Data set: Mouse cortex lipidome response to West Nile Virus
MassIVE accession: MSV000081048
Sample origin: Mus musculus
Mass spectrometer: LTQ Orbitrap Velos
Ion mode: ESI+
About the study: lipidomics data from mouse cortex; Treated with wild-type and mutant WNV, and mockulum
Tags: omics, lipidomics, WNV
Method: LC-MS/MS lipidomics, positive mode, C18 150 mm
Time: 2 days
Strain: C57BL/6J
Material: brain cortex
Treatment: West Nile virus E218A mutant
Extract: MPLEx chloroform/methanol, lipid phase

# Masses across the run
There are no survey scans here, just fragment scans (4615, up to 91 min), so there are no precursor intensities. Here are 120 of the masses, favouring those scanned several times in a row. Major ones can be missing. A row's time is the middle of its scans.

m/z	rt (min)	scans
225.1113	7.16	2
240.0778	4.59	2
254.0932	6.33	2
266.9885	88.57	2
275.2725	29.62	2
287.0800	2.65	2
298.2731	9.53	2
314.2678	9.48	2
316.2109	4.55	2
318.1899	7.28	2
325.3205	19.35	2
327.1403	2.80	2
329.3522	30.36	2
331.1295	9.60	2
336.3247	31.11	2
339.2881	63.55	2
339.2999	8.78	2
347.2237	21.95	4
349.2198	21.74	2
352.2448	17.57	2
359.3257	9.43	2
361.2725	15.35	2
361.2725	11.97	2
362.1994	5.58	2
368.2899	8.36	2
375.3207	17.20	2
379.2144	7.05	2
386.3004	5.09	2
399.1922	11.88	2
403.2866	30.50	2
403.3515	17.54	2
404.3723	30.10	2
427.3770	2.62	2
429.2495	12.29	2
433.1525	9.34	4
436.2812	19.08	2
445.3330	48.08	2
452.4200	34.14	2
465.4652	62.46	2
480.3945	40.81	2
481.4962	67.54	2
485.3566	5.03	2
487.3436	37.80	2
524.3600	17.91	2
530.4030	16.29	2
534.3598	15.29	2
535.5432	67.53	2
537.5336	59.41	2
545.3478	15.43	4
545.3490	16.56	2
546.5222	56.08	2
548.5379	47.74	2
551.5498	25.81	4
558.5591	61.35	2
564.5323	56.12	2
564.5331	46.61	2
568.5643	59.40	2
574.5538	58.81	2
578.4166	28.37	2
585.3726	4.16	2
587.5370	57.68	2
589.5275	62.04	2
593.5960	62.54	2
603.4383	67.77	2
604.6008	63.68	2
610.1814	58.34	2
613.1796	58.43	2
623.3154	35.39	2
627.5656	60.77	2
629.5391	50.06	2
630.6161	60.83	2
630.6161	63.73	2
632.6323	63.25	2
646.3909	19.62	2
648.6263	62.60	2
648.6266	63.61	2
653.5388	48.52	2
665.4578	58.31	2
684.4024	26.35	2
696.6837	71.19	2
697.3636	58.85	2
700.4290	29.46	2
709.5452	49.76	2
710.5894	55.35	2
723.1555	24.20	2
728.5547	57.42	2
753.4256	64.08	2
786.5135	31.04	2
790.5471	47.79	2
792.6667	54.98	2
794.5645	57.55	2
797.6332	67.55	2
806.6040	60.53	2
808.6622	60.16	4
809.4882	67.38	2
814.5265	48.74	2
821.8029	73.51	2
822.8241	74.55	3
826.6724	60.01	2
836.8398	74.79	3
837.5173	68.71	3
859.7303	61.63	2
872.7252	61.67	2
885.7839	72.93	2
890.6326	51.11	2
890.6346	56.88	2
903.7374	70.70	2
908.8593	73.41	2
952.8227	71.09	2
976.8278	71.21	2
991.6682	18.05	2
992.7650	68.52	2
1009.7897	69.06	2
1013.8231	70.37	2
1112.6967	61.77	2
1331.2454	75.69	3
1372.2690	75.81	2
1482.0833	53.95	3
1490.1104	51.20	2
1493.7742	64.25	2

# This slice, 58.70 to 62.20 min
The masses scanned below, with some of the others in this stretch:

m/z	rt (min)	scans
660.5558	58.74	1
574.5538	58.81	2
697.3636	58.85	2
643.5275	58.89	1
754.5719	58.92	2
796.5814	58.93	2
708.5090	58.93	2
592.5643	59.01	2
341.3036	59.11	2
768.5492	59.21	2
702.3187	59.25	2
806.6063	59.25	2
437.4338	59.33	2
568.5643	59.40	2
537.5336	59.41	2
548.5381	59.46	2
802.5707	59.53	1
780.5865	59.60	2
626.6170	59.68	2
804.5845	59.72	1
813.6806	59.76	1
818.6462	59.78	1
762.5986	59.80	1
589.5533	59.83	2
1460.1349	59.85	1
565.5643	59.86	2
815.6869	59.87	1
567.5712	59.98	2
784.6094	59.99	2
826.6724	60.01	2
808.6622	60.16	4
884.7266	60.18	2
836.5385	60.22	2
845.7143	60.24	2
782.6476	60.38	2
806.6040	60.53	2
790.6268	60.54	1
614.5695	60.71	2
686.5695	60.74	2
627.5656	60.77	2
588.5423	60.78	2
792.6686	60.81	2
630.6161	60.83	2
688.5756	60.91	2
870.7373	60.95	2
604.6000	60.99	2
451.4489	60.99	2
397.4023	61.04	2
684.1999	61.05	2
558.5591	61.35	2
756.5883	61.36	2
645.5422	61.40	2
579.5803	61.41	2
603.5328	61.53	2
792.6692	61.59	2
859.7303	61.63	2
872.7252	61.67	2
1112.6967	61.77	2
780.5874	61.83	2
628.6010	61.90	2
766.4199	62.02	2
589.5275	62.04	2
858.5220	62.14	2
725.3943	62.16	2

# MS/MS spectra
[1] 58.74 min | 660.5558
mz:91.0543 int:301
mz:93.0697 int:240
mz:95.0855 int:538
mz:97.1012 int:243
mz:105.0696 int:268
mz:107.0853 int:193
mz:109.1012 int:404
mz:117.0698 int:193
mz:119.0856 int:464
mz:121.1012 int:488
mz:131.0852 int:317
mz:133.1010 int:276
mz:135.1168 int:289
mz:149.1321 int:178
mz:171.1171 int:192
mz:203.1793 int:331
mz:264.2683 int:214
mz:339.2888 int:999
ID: Ion formula C41H74NO5+; adduct and structure open. (p = 1.00).
Peak formulas, by exact mass: 91.0543 C7H7+; 93.0697 C7H9+; 95.0855 C7H11+; 97.1012 C7H13+; 105.0696 C8H9+; 107.0853 C8H11+; 109.1012 C8H13+; 117.0698 C9H9+; 119.0856 C9H11+; 121.1012 C9H13+; 131.0852 C10H11+; 133.1010 C10H13+; 135.1168 C10H15+; 149.1321 C11H17+; 171.1171 C13H15+; 203.1793 C15H23+; 264.2683 C18H34N+; 339.2888 C21H39O3+

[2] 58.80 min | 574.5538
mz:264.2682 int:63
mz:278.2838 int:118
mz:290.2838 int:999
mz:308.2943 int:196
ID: Ion formula C38H72NO2+; adduct and structure open. (p = 0.99).
Peak formulas, by exact mass: 264.2682 C18H34N+; 278.2838 C19H36N+; 290.2838 C20H36N+; 308.2943 C20H38NO+

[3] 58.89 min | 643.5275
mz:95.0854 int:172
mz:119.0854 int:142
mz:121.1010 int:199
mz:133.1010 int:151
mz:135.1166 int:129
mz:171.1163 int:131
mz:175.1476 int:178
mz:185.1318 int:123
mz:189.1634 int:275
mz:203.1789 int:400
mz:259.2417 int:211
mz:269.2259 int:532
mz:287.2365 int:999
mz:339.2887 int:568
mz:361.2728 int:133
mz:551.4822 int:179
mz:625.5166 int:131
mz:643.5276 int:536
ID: C41H71O5+; most likely C41H70O5 as [M+H]+. No structure assigned. (p = 0.99).
Peak formulas, by exact mass: 95.0854 C7H11+; 119.0854 C9H11+; 121.1010 C9H13+; 133.1010 C10H13+; 135.1166 C10H15+; 171.1163 C13H15+; 175.1476 C13H19+; 185.1318 C14H17+; 189.1634 C14H21+; 203.1789 C15H23+; 259.2417 C19H31+; 269.2259 C20H29+; 287.2365 C20H31O+; 339.2887 C21H39O3+; 361.2728 C23H37O3+; 551.4822 C38H63O2+ loss of C3H8O3; 625.5166 C41H69O4+ loss of H2O; 643.5276 C41H71O5+ (precursor)

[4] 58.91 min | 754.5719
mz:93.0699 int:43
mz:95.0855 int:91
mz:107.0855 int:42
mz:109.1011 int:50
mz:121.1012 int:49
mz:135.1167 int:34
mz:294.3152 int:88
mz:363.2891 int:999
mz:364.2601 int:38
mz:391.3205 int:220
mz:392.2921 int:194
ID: Ion formula C43H81NO7P+; adduct and structure open. (p = 1.00).
Peak formulas, by exact mass: 93.0699 C7H9+; 95.0855 C7H11+; 107.0855 C8H11+; 109.1011 C8H13+; 121.1012 C9H13+; 294.3152 C20H40N+; 363.2891 C23H39O3+; 391.3205 C25H43O3+; 392.2921 C20H43NO4P+

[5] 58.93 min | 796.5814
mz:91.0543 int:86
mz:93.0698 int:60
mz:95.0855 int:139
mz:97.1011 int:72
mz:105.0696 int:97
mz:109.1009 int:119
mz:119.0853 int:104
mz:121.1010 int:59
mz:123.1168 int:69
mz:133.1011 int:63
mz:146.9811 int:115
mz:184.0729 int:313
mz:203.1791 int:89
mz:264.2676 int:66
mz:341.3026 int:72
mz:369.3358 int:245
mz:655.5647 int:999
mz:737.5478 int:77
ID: Ion formula C45H83NO8P+; adduct and structure open. (p = 0.99).
Peak formulas, by exact mass: 91.0543 C7H7+; 93.0698 C7H9+; 95.0855 C7H11+; 97.1011 C7H13+; 105.0696 C8H9+; 109.1009 C8H13+; 119.0853 C9H11+; 121.1010 C9H13+; 123.1168 C9H15+; 133.1011 C10H13+; 184.0729 C5H15NO4P+; 203.1791 C15H23+; 264.2676 C18H34N+; 369.3358 C23H45O3+; 655.5647 C43H75O4+; 737.5478 C43H78O7P+ loss of C2H5NO

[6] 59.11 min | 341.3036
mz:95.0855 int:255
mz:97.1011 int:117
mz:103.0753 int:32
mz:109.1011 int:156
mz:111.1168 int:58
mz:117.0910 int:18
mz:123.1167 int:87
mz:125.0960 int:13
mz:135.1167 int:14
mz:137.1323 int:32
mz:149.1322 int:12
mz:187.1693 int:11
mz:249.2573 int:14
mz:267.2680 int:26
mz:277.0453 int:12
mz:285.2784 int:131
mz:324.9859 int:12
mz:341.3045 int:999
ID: Ion formula C21H41O3+; adduct and structure open. (p = 1.00).
Peak formulas, by exact mass: 95.0855 C7H11+; 97.1011 C7H13+; 103.0753 C5H11O2+; 109.1011 C8H13+; 111.1168 C8H15+; 117.0910 C6H13O2+; 123.1167 C9H15+; 125.0960 C8H13O+; 135.1167 C10H15+; 137.1323 C10H17+; 149.1322 C11H17+; 187.1693 C11H23O2+; 249.2573 C18H33+ loss of C3H8O3; 267.2680 C18H35O+ loss of C3H6O2; 285.2784 C18H37O2+ loss of C3H4O; 341.3045 C21H41O3+ (precursor)

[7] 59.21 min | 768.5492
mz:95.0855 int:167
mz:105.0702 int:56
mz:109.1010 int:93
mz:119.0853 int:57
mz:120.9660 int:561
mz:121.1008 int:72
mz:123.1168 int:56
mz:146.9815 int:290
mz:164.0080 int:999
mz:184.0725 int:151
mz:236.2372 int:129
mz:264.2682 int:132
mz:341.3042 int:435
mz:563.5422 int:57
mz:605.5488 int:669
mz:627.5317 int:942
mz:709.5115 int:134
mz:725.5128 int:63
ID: Ion formula C41H80NNaO8P+; adduct and structure open. (p = 0.97).
Peak formulas, by exact mass: 95.0855 C7H11+; 105.0702 C8H9+; 109.1010 C8H13+; 119.0853 C9H11+; 121.1008 C9H13+; 123.1168 C9H15+; 146.9815 C2H5NaO4P+; 164.0080 C2H8NNaO4P+; 236.2372 C16H30N+; 264.2682 C18H34N+; 341.3042 C21H41O3+; 627.5317 C39H72NaO4+; 709.5115 C39H75NaO7P+ loss of C2H5NO

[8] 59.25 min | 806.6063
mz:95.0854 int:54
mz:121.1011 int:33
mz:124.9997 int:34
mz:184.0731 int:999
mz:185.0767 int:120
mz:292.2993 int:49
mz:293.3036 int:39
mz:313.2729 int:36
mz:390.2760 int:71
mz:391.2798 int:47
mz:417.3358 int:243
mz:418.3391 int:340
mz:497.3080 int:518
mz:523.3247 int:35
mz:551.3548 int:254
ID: Level 4: C47H85NO7P+.
Peak formulas, by exact mass: 95.0854 C7H11+; 184.0731 C5H15NO4P+; 292.2993 C20H38N+; 390.2760 C20H41NO4P+; 417.3358 C27H45O3+

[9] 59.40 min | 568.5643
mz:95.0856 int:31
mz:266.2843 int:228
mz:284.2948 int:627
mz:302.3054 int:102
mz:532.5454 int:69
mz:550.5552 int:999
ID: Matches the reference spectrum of Cer 36:0;O2: C36H73NO3, ion [M+H]+. Sum composition; the individual chains are not resolved.
Peak formulas, by exact mass: 95.0856 C7H11+; 266.2843 C18H36N+; 284.2948 C18H38NO+; 302.3054 C18H40NO2+; 532.5454 C36H70NO+ loss of 2 H2O; 550.5552 C36H72NO2+ loss of H2O

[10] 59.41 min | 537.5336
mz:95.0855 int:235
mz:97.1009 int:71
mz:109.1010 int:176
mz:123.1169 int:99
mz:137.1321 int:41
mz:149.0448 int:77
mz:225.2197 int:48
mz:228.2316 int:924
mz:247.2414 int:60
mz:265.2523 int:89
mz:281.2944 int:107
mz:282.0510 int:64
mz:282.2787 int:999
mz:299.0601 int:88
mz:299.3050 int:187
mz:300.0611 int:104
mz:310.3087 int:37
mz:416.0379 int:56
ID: C34H69N2O2+; most likely C34H68N2O2 as [M+H]+. No structure assigned. (p = 0.95). Likely class: Fatty Acyls.
Peak formulas, by exact mass: 95.0855 C7H11+; 97.1009 C7H13+; 109.1010 C8H13+; 123.1169 C9H15+; 137.1321 C10H17+; 228.2316 C14H30NO+; 247.2414 C18H31+; 265.2523 C18H33O+; 281.2944 C18H37N2+; 282.2787 C18H36NO+; 299.3050 C18H39N2O+

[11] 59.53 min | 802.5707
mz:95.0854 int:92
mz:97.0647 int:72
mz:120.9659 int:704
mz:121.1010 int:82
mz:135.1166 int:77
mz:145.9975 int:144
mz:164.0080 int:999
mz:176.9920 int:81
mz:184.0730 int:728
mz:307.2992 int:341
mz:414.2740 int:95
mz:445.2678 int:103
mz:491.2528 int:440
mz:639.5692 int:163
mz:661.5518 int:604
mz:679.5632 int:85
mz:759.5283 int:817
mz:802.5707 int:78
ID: Ion formula probably C45H82NNaO7P+. (p = 0.88).
Peak formulas, by exact mass: 95.0854 C7H11+; 97.0647 C6H9O+; 121.1010 C9H13+; 135.1166 C10H15+; 145.9975 C2H6NNaO3P+; 164.0080 C2H8NNaO4P+; 176.9920 C3H7NaO5P+; 307.2992 C21H39O+; 414.2740 C20H42NNaO4P+; 445.2678 C21H43NaO6P+; 491.2528 C25H41NaO6P+; 661.5518 C43H74NaO3+; 759.5283 C43H77NaO7P+ loss of C2H5N; 802.5707 C45H82NNaO7P+ (precursor)

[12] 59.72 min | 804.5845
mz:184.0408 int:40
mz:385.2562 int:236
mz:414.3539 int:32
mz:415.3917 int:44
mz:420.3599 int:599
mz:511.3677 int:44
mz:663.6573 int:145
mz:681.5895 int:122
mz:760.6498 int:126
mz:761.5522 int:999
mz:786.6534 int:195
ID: Ion formula probably C47H83NO7P+. A better scan would help confirm this.

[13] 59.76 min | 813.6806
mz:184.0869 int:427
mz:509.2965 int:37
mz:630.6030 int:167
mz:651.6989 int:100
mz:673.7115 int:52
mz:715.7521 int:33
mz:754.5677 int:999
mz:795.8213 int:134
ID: Ion formula probably C47H94N2O6P+. A better scan would help confirm this.

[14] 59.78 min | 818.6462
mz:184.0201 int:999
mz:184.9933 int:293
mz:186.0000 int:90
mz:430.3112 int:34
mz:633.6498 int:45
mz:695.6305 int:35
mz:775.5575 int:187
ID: Probably HexCer 41:2;O2, C47H89NO8, as [M+Na]+. Another ion of the same compound would help confirm this. (p = 0.87).
Peak formulas, by exact mass: 186.0000 C4H5NNaO6+

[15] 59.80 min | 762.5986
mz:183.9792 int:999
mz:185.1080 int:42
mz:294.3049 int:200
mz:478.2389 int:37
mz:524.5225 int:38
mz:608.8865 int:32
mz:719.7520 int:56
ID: Ion formula probably C42H85NO8P+. (p = 0.74)

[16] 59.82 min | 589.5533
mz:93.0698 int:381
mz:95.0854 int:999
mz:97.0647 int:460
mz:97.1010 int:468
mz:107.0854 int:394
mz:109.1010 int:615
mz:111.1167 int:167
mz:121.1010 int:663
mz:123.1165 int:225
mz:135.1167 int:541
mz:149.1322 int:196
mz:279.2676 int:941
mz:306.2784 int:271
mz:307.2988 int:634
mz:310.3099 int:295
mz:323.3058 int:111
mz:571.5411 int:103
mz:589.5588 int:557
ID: Ion formula probably C39H73O3+. (p = 0.59).
Peak formulas, by exact mass: 93.0698 C7H9+; 95.0854 C7H11+; 97.0647 C6H9O+; 97.1010 C7H13+; 107.0854 C8H11+; 109.1010 C8H13+; 111.1167 C8H15+; 121.1010 C9H13+; 123.1165 C9H15+; 135.1167 C10H15+; 149.1322 C11H17+; 279.2676 C19H35O+; 307.2988 C21H39O+; 589.5588 C39H73O3+ (precursor)

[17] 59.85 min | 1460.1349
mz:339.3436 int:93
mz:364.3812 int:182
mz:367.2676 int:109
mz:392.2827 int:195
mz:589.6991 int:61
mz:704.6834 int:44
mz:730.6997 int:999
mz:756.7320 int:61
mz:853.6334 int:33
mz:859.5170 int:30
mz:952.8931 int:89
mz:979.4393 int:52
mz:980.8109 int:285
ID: Ion formula probably C82H161N2O14P2+. Another ion of the same compound would help confirm this. Much of the strong signal is not assigned to this ion.

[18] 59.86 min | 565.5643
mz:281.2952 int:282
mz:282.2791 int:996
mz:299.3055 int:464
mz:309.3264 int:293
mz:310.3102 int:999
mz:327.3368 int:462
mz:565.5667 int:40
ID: [M+H]+ of C36H72N2O2; probably N-[2-(hexadecanoylamino)ethyl]octadecanamide, CCCCCCCCCCCCCCCCCC(=O)NCCNC(=O)CCCCCCCCCCCCCCC or a near isomer. (p = 0.73).
Peak formulas, by exact mass: 281.2952 C18H37N2+; 282.2791 C18H36NO+; 299.3055 C18H39N2O+; 309.3264 C20H41N2+; 310.3102 C20H40NO+; 327.3368 C20H43N2O+; 565.5667 C36H73N2O2+ (precursor)

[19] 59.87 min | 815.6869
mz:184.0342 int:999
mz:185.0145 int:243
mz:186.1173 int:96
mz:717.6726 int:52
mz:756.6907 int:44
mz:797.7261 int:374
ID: Ion formula probably C47H94N2O6P+. The selected precursor is its M+2 isotope peak.

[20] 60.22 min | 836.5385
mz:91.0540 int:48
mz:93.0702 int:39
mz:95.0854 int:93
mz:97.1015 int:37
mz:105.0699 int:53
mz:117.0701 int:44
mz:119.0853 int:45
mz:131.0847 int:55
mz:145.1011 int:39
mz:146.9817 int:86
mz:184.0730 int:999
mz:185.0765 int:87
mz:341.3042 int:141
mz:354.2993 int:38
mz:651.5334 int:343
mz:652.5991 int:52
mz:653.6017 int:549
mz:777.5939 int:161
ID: C46H79NO10P+; most likely C46H78NO10P as [M+H]+. No structure assigned. (p = 0.96).
Peak formulas, by exact mass: 91.0540 C7H7+; 95.0854 C7H11+; 105.0699 C8H9+; 117.0701 C9H9+; 119.0853 C9H11+; 131.0847 C10H11+; 184.0730 C5H15NO4P+; 341.3042 C21H41O3+; 652.5991 C44H78NO2+

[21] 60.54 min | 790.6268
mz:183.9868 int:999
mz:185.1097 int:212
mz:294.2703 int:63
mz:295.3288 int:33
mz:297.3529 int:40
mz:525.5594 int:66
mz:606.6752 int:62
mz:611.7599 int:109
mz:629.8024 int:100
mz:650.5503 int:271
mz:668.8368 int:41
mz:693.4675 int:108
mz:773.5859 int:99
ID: Ion formula probably C44H89NO8P+.

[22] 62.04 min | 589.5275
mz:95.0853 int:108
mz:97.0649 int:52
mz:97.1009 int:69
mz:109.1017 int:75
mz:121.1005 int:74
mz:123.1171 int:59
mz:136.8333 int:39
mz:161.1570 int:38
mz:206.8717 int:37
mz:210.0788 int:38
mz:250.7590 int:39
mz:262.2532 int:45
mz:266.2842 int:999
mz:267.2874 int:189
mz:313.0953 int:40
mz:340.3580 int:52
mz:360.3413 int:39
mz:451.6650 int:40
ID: Formula candidates: C37H69N2O3+ 0.76. Top candidate: [M+H]+ of C37H68N2O3. Assuming C37H69N2O3+: fragments: 340.3580 C22H46NO+, 266.2842 C18H36N+, 262.2532 C18H32N+, 123.1171 C9H15+, 121.1005 C9H13+, 109.1017 C8H13+, 97.1009 C7H13+, 97.0649 C6H9O+, 95.0853 C7H11+.

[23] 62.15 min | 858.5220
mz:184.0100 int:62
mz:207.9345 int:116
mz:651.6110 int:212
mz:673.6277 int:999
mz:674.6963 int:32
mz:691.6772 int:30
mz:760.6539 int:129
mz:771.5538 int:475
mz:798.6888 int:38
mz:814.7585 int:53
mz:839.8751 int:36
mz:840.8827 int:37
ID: Ion formula C46H78NNaO10P+; adduct and structure open. A better scan would help confirm this. Much of the strong signal is not assigned to this ion.

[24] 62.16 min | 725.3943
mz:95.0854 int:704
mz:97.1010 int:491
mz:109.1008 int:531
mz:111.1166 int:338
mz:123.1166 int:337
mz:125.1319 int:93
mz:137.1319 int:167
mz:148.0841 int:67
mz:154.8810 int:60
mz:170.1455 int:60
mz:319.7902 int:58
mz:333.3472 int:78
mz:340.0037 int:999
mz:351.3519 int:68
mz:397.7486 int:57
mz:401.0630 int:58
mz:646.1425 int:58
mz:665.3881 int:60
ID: Low-mass fragments fit 137.1319 C10H17+, 125.1319 C9H17+, 123.1166 C9H15+, 111.1166 C8H15+, 109.1008 C8H13+, 97.1010 C7H13+, 95.0854 C7H11+.

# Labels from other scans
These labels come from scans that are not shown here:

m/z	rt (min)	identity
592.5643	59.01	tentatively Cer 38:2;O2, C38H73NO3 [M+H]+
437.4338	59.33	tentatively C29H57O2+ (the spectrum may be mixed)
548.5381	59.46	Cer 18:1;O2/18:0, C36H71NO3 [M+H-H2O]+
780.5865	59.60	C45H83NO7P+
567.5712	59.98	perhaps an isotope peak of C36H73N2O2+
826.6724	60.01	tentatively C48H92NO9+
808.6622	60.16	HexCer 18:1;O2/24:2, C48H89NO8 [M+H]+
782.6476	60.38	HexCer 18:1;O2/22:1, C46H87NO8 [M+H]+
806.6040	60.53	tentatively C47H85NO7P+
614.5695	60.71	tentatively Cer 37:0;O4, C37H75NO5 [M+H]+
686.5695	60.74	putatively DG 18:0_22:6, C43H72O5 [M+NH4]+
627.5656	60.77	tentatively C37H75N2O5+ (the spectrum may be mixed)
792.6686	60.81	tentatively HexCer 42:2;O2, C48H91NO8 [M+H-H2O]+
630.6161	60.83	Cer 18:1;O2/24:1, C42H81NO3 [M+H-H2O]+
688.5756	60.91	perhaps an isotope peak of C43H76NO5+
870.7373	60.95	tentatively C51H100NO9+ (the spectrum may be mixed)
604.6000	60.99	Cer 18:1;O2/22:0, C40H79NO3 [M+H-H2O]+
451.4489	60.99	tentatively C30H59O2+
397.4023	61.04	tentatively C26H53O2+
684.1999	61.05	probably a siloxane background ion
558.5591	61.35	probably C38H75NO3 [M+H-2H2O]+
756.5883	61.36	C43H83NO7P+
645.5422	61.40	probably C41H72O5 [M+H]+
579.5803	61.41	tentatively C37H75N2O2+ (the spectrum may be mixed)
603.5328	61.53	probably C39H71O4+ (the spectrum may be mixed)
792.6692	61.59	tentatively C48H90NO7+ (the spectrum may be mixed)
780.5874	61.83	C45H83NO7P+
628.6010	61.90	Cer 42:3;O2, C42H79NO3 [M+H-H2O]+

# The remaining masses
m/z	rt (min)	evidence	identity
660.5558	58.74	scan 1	C41H74NO5+
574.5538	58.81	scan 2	C38H72NO2+
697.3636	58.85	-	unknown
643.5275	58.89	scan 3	probably C41H70O5 [M+H]+
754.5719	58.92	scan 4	C43H81NO7P+
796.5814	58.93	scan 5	C45H83NO8P+
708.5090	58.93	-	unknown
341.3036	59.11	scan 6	C21H41O3+
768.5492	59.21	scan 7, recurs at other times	C41H80NNaO8P+ (perhaps background, or a peak's tail)
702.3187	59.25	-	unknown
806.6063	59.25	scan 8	C47H85NO7P+
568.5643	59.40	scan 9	putatively Cer 36:0;O2, C36H73NO3 [M+H]+
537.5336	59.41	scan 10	probably C34H68N2O2 [M+H]+
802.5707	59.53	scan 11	tentatively C45H82NNaO7P+
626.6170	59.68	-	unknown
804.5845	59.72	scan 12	tentatively C47H83NO7P+
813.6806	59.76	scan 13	tentatively C47H94N2O6P+
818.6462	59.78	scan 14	likely HexCer 41:2;O2, C47H89NO8 [M+Na]+
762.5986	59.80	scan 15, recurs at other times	tentatively C42H85NO8P+ (perhaps background, or a peak's tail)
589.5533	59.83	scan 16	tentatively C39H73O3+
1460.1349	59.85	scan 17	tentatively C82H161N2O14P2+ (the spectrum may be mixed)
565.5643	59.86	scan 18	likely N-[2-(hexadecanoylamino)ethyl]octadecanamide or an isomer, C36H72N2O2 [M+H]+, usually a lab contaminant
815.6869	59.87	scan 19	perhaps an isotope peak of C47H94N2O6P+
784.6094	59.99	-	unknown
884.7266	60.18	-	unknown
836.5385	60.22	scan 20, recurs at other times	probably C46H78NO10P [M+H]+ (perhaps background, or a peak's tail)
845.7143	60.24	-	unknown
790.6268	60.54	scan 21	tentatively C44H89NO8P+
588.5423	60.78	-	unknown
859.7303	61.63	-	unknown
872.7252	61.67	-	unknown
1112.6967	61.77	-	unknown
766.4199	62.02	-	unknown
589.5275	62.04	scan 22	unknown
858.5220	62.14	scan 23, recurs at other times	probably C46H78NNaO10P+ (the spectrum may be mixed) (perhaps background, or a peak's tail)
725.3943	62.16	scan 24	unknown